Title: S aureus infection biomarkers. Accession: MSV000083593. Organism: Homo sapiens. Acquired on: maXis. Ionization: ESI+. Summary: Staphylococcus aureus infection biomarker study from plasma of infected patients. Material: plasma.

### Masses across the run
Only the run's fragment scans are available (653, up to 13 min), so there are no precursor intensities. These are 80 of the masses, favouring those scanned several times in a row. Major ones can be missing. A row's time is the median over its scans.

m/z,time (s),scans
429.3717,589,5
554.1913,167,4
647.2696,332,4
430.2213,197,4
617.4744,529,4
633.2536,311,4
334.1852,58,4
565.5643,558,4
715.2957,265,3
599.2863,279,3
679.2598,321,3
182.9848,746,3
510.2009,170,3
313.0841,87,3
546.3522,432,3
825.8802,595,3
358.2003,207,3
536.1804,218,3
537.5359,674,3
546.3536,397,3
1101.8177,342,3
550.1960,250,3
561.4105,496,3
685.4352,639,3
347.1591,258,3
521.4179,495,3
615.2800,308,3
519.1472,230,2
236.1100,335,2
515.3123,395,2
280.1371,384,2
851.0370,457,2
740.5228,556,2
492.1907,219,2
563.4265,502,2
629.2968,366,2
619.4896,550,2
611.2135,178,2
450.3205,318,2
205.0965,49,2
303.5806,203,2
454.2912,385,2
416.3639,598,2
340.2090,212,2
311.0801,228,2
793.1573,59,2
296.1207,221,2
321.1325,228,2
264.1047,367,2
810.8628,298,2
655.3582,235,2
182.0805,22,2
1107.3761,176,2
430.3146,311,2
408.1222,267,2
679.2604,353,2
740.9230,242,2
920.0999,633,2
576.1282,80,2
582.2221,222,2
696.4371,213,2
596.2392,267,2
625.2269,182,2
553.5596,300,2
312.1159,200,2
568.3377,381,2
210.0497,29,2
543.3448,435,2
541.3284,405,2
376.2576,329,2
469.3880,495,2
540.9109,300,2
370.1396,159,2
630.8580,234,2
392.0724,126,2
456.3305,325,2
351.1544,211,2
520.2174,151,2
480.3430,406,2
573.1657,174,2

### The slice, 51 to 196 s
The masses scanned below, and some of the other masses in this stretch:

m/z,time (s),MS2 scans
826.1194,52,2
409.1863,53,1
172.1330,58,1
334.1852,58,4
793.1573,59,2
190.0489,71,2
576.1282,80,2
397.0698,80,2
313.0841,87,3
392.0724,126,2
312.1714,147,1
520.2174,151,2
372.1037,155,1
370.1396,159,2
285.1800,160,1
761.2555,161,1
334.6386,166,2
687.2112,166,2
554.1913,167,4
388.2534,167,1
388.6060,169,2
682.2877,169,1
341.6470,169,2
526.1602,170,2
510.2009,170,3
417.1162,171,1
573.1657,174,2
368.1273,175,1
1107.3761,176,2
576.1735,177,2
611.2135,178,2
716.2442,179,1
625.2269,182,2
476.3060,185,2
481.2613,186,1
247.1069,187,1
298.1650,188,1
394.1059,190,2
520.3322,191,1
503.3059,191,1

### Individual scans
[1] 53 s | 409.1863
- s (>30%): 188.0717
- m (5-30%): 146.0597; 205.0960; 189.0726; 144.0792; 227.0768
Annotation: Composition C22H25N4O4+; not identified further.

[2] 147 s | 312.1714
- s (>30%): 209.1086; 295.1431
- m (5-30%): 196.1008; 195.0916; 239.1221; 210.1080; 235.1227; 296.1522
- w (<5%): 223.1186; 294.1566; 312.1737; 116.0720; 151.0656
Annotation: C15H23FN3O3+; most likely C15H22FN3O3 as [M+H]+. No structure assigned. Confidence 0.73.
Structure candidates for C15H22FN3O3 [M+H]+, most likely first:
CC(=O)NCC(O)CNc1ccc(N2CCOCC2)c(F)c1 0.29
CC(=O)OC(CN)CNc1ccc(N2CCOCC2)c(F)c1 0.25
CC(=O)N(CC(O)CN)c1ccc(N2CCOCC2)c(F)c1 0.04
not listed 0.42
Peaks:
151.0656: C8H8FN2+
196.1008: C10H13FN2O+•
209.1086: C11H14FN2O+
235.1227: C13H16FN2O+
295.1431: C15H20FN2O3+
312.1737: C15H23FN3O3+ precursor

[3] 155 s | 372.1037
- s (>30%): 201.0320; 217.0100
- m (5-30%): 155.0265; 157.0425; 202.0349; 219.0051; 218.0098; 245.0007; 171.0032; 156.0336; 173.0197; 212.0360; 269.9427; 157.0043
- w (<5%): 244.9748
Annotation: Ion formula probably C15H22N3O4S2+. Confidence 0.58.
Peaks:
155.0265: C6H7N2OS+
157.0425: C6H9N2OS+
171.0032: C6H7N2S2+
173.0197: C6H9N2S2+
212.0360: C9H10NO3S+
217.0100: C7H9N2O2S2+

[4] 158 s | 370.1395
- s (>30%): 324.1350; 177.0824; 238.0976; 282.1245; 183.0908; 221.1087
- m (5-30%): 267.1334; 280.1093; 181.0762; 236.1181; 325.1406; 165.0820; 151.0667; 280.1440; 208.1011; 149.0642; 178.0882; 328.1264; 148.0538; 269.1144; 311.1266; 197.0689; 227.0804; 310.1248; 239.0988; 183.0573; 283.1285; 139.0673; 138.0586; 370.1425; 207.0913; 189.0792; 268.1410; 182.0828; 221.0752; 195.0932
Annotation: Likely CC(=O)NCC1CN(c2ccc(N(CCO)CC(=O)O)c(F)c2)C(=O)O1 (C16H20FN3O6, [M+H]+). Confidence 0.73. Class: Carboxylic acids and derivatives.
Structure candidates for C16H20FN3O6 [M+H]+, most likely first:
CC(=O)NCC1CN(c2ccc(N(CCO)CC(=O)O)c(F)c2)C(=O)O1 0.73
not listed 0.27
Peaks:
151.0667: C8H8FN2+
165.0820: C9H10FN2+
177.0824: C10H10FN2+
183.0908: C12H11N2+
195.0932: C10H12FN2O+
208.1011: C11H13FN2O+•
221.0752: C7H13N2O6+
221.1087: C12H14FN2O+
238.0976: C11H13FN3O2+
280.1440: C14H19FN3O2+
282.1245: C13H17FN3O3+
324.1350: C15H19FN3O4+
370.1425: C16H21FN3O6+ precursor

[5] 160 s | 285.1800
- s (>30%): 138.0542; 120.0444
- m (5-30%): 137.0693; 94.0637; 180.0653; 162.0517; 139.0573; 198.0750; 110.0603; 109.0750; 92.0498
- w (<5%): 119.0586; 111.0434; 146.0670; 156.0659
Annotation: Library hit: Oseltamivir carboxylate; C14H24N2O4; [M+H]+; CCC(CC)OC1C=C(C(=O)O)CC(N)C1NC(C)=O. (Carboxylic acids and derivatives).
Peaks:
92.0498: C6H6N+
94.0637: C6H8N+
109.0750: C6H9N2+
110.0603: C6H8NO+
111.0434: C6H7O2+
120.0444: C7H6NO+
137.0693: C7H9N2O+
138.0542: C7H8NO2+
156.0659: C7H10NO3+
198.0750: C9H12NO4+

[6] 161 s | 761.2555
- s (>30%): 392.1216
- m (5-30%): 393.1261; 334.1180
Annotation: Comes out with scan 4, and the two masses fit one molecule, C16H20FN3O6, as [M+H]+ there and [2M+Na]+ here. Likely CC(=O)NCC1CN(c2ccc(N(CCO)CC(=O)O)c(F)c2)C(=O)O1 (C16H20FN3O6, [2M+Na]+). This ion alone may not settle the call. Confidence 0.70.

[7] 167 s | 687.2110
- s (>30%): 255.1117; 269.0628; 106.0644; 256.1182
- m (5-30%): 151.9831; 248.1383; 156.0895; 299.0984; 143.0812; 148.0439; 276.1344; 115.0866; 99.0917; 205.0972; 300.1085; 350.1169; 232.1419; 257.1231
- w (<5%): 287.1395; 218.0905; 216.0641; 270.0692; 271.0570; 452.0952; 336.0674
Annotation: Low-mass fragments fit 115.0866 C5H11N2O+, 106.0644 C7H8N+, 99.0917 C5H11N2+. No formula scored well. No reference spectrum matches.

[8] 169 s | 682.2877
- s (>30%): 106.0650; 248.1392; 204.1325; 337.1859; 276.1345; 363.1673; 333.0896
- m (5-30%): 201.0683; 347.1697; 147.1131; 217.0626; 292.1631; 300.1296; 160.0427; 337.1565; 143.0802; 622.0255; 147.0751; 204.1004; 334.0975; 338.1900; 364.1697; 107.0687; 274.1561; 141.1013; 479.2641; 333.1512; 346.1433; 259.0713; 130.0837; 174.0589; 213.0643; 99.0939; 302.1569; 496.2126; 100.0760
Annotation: Low-mass fragments fit 147.0751 C5H11N2O3+, 143.0802 C6H11N2O2+, 106.0650 C7H8N+, 100.0760 C5H10NO+. No formula scored well. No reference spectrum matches.

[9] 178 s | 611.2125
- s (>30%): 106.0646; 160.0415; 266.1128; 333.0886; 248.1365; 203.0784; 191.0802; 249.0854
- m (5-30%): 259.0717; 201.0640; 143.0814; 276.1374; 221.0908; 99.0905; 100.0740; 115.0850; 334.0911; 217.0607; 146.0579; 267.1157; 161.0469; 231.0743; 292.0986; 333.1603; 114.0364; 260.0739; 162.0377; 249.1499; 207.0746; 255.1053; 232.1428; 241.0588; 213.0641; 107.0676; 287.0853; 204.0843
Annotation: Low-mass fragments fit 106.0646 C7H8N+, 99.0905 C5H11N2+. No formula scored well. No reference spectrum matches.

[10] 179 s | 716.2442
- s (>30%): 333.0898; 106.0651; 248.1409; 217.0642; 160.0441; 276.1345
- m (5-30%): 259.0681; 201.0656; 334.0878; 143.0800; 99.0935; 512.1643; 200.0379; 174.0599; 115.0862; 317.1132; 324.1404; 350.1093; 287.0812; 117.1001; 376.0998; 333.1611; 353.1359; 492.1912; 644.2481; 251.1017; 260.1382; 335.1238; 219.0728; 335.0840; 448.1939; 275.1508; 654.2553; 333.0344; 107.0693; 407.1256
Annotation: Low-mass fragments fit 115.0862 C5H11N2O+, 106.0651 C7H8N+. No formula scored well. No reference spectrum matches.

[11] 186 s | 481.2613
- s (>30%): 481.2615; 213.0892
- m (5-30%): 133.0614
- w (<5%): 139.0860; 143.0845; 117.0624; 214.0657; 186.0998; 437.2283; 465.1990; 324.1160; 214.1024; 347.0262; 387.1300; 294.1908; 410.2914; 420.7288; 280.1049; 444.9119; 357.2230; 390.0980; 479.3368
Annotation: Likely decaethylene glycol, OCCOCCOCCOCCOCCOCCOCCOCCOCCOCCO (C20H42O11, [M+Na]+). This ion alone may not settle the call. Confidence 0.73.
Peaks:
143.0845: C11H11+
213.0892: C14H13O2+
357.2230: C17H34NaO6+
481.2615: C20H42NaO11+ precursor

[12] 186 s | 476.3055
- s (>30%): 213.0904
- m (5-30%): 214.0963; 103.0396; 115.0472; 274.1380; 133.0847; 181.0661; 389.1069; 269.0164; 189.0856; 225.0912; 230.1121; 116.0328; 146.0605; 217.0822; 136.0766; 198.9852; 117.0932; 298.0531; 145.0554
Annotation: Appears at about the same time as scan 11, and the two masses fit one molecule, C20H42O11, as [M+Na]+ there and [M+NH4]+ here. Likely decaethylene glycol, OCCOCCOCCOCCOCCOCCOCCOCCOCCOCCO (C20H42O11, [M+NH4]+). A better scan would help confirm this. Confidence 0.76.
Structure candidates for C20H42O11 [M+NH4]+, most likely first:
decaethylene glycol, OCCOCCOCCOCCOCCOCCOCCOCCOCCOCCO 0.76
COC(COCCOCCOCCOCCOCCOCCOCCOCCO)OC 0.04
not listed 0.20
Peaks:
133.0847: C6H13O3+ from *CCOCCOCCO
213.0904: C14H13O2+
225.0912: C15H13O2+

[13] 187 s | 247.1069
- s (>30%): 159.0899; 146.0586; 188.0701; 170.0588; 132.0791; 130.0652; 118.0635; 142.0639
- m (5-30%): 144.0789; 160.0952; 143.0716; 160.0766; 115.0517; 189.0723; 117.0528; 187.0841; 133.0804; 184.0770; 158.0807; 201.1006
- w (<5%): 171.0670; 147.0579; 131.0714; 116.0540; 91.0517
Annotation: Composition C13H15N2O3+; not identified further. This ion alone may not settle the call.

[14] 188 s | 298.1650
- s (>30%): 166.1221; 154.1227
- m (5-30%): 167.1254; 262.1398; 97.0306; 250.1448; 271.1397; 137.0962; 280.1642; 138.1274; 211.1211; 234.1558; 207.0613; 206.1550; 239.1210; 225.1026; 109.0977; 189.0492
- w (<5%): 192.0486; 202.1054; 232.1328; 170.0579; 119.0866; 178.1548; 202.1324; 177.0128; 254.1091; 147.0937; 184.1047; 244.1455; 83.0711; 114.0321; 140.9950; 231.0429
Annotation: Ion formula probably C15H24NO5+. Confidence 0.54.
Peaks:
137.0962: C9H13O+
138.1274: C9H16N+
154.1227: C9H16NO+
166.1221: C10H16NO+
202.1054: C9H16NO4+
232.1328: C14H18NO2+
271.1397: C13H21NO5+•

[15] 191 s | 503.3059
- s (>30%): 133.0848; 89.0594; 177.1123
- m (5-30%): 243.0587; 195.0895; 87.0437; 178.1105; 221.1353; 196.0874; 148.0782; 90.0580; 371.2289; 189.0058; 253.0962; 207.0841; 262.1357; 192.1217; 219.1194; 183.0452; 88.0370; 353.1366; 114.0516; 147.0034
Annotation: Likely undecaethylene glycol, OCCOCCOCCOCCOCCOCCOCCOCCOCCOCCOCCO (C22H46O12, [M+H]+). Confidence 0.79. Class: Organooxygen compounds. A better scan would help confirm this.
Structure candidates for C22H46O12 [M+H]+, most likely first:
undecaethylene glycol, OCCOCCOCCOCCOCCOCCOCCOCCOCCOCCOCCO 0.79
not listed 0.21
Peaks:
87.0437: C4H7O2+
89.0594: C4H9O2+ from *CCOCCO
133.0848: C6H13O3+ from *CCOCCOCCO
177.1123: C8H17O4+ from *CCOCCOCCOCCO
196.0874: C14H12O+•
207.0841: C8H15O6+

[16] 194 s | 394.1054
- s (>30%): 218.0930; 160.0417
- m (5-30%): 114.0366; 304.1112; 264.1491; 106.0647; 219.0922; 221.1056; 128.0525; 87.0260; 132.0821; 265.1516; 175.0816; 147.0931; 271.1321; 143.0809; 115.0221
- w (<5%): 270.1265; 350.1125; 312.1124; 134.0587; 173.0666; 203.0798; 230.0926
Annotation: C17H20N3O6S+; most likely C17H19N3O6S as [M+H]+. No structure assigned. Confidence 0.86. Class: Carboxylic acids and derivatives.
Peaks:
87.0260: C4H7S+
106.0647: C7H8N+
114.0366: C5H8NS+
128.0525: C6H10NS+
134.0587: C8H8NO+
143.0809: C6H11N2O2+
160.0417: C6H10NO2S+
203.0798: C11H11N2O2+
218.0930: C13H14O3+•
219.0922: C15H11N2+
221.1056: C15H13N2+
304.1112: C15H18N3O2S+

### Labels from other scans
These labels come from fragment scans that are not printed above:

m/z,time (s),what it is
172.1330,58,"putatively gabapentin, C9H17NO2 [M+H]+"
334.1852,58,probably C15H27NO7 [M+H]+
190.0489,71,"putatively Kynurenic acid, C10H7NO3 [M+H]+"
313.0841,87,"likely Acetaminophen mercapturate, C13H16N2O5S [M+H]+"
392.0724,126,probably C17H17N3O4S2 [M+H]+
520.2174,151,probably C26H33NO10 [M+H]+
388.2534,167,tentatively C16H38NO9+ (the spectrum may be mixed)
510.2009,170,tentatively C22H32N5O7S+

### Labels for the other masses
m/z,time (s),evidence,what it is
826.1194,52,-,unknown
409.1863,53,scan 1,probably C22H25N4O4+
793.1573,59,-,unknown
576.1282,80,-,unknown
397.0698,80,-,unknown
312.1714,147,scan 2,probably C15H22FN3O3 [M+H]+
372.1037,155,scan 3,tentatively C15H22N3O4S2+
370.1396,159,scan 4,"likely CC(=O)NCC1CN(c2ccc(N(CCO)CC(=O)O)c(F)c2)C(=O)O1, C16H20FN3O6 [M+H]+"
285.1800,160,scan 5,"putatively Oseltamivir carboxylate, C14H24N2O4 [M+H]+"
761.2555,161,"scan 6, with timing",probably [2M+Na]+ of the molecule that gives 370.1396 (C16H20FN3O6)
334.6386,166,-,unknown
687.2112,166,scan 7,unknown
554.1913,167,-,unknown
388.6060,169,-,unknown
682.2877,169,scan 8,unknown
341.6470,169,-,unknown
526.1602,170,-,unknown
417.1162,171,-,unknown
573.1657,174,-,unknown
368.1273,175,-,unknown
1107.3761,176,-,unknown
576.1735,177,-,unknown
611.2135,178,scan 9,unknown
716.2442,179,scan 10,unknown
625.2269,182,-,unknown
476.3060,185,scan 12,"likely decaethylene glycol, C20H42O11 [M+NH4]+, usually a lab contaminant"
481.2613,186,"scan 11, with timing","probably [M+Na]+ of the molecule that gives 476.3060 (likely decaethylene glycol), usually a lab contaminant"
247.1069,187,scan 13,probably C13H15N2O3+
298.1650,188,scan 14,tentatively C15H24NO5+
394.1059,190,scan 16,probably C17H19N3O6S [M+H]+
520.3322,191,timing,"probably [M+NH4]+ of the molecule that gives 503.3059 (likely undecaethylene glycol), usually a lab contaminant"
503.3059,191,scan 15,"likely undecaethylene glycol, C22H46O12 [M+H]+, usually a lab contaminant"

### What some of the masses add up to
- At 159 s, 2 masses probably come from one molecule, likely CC(=O)NCC1CN(c2ccc(N(CCO)CC(=O)O)c(F)c2)C(=O)O1 (C16H20FN3O6): 370.1396 [M+H]+ and 761.2555 [2M+Na]+.
- At 185 s, 2 masses probably come from one molecule, likely decaethylene glycol (C20H42O11), usually a lab contaminant: 476.3060 [M+NH4]+ and 481.2613 [M+Na]+.
- At 191 s, 2 masses probably come from one molecule, likely undecaethylene glycol (C22H46O12), usually a lab contaminant: 503.3059 [M+H]+ and 520.3322 [M+NH4]+.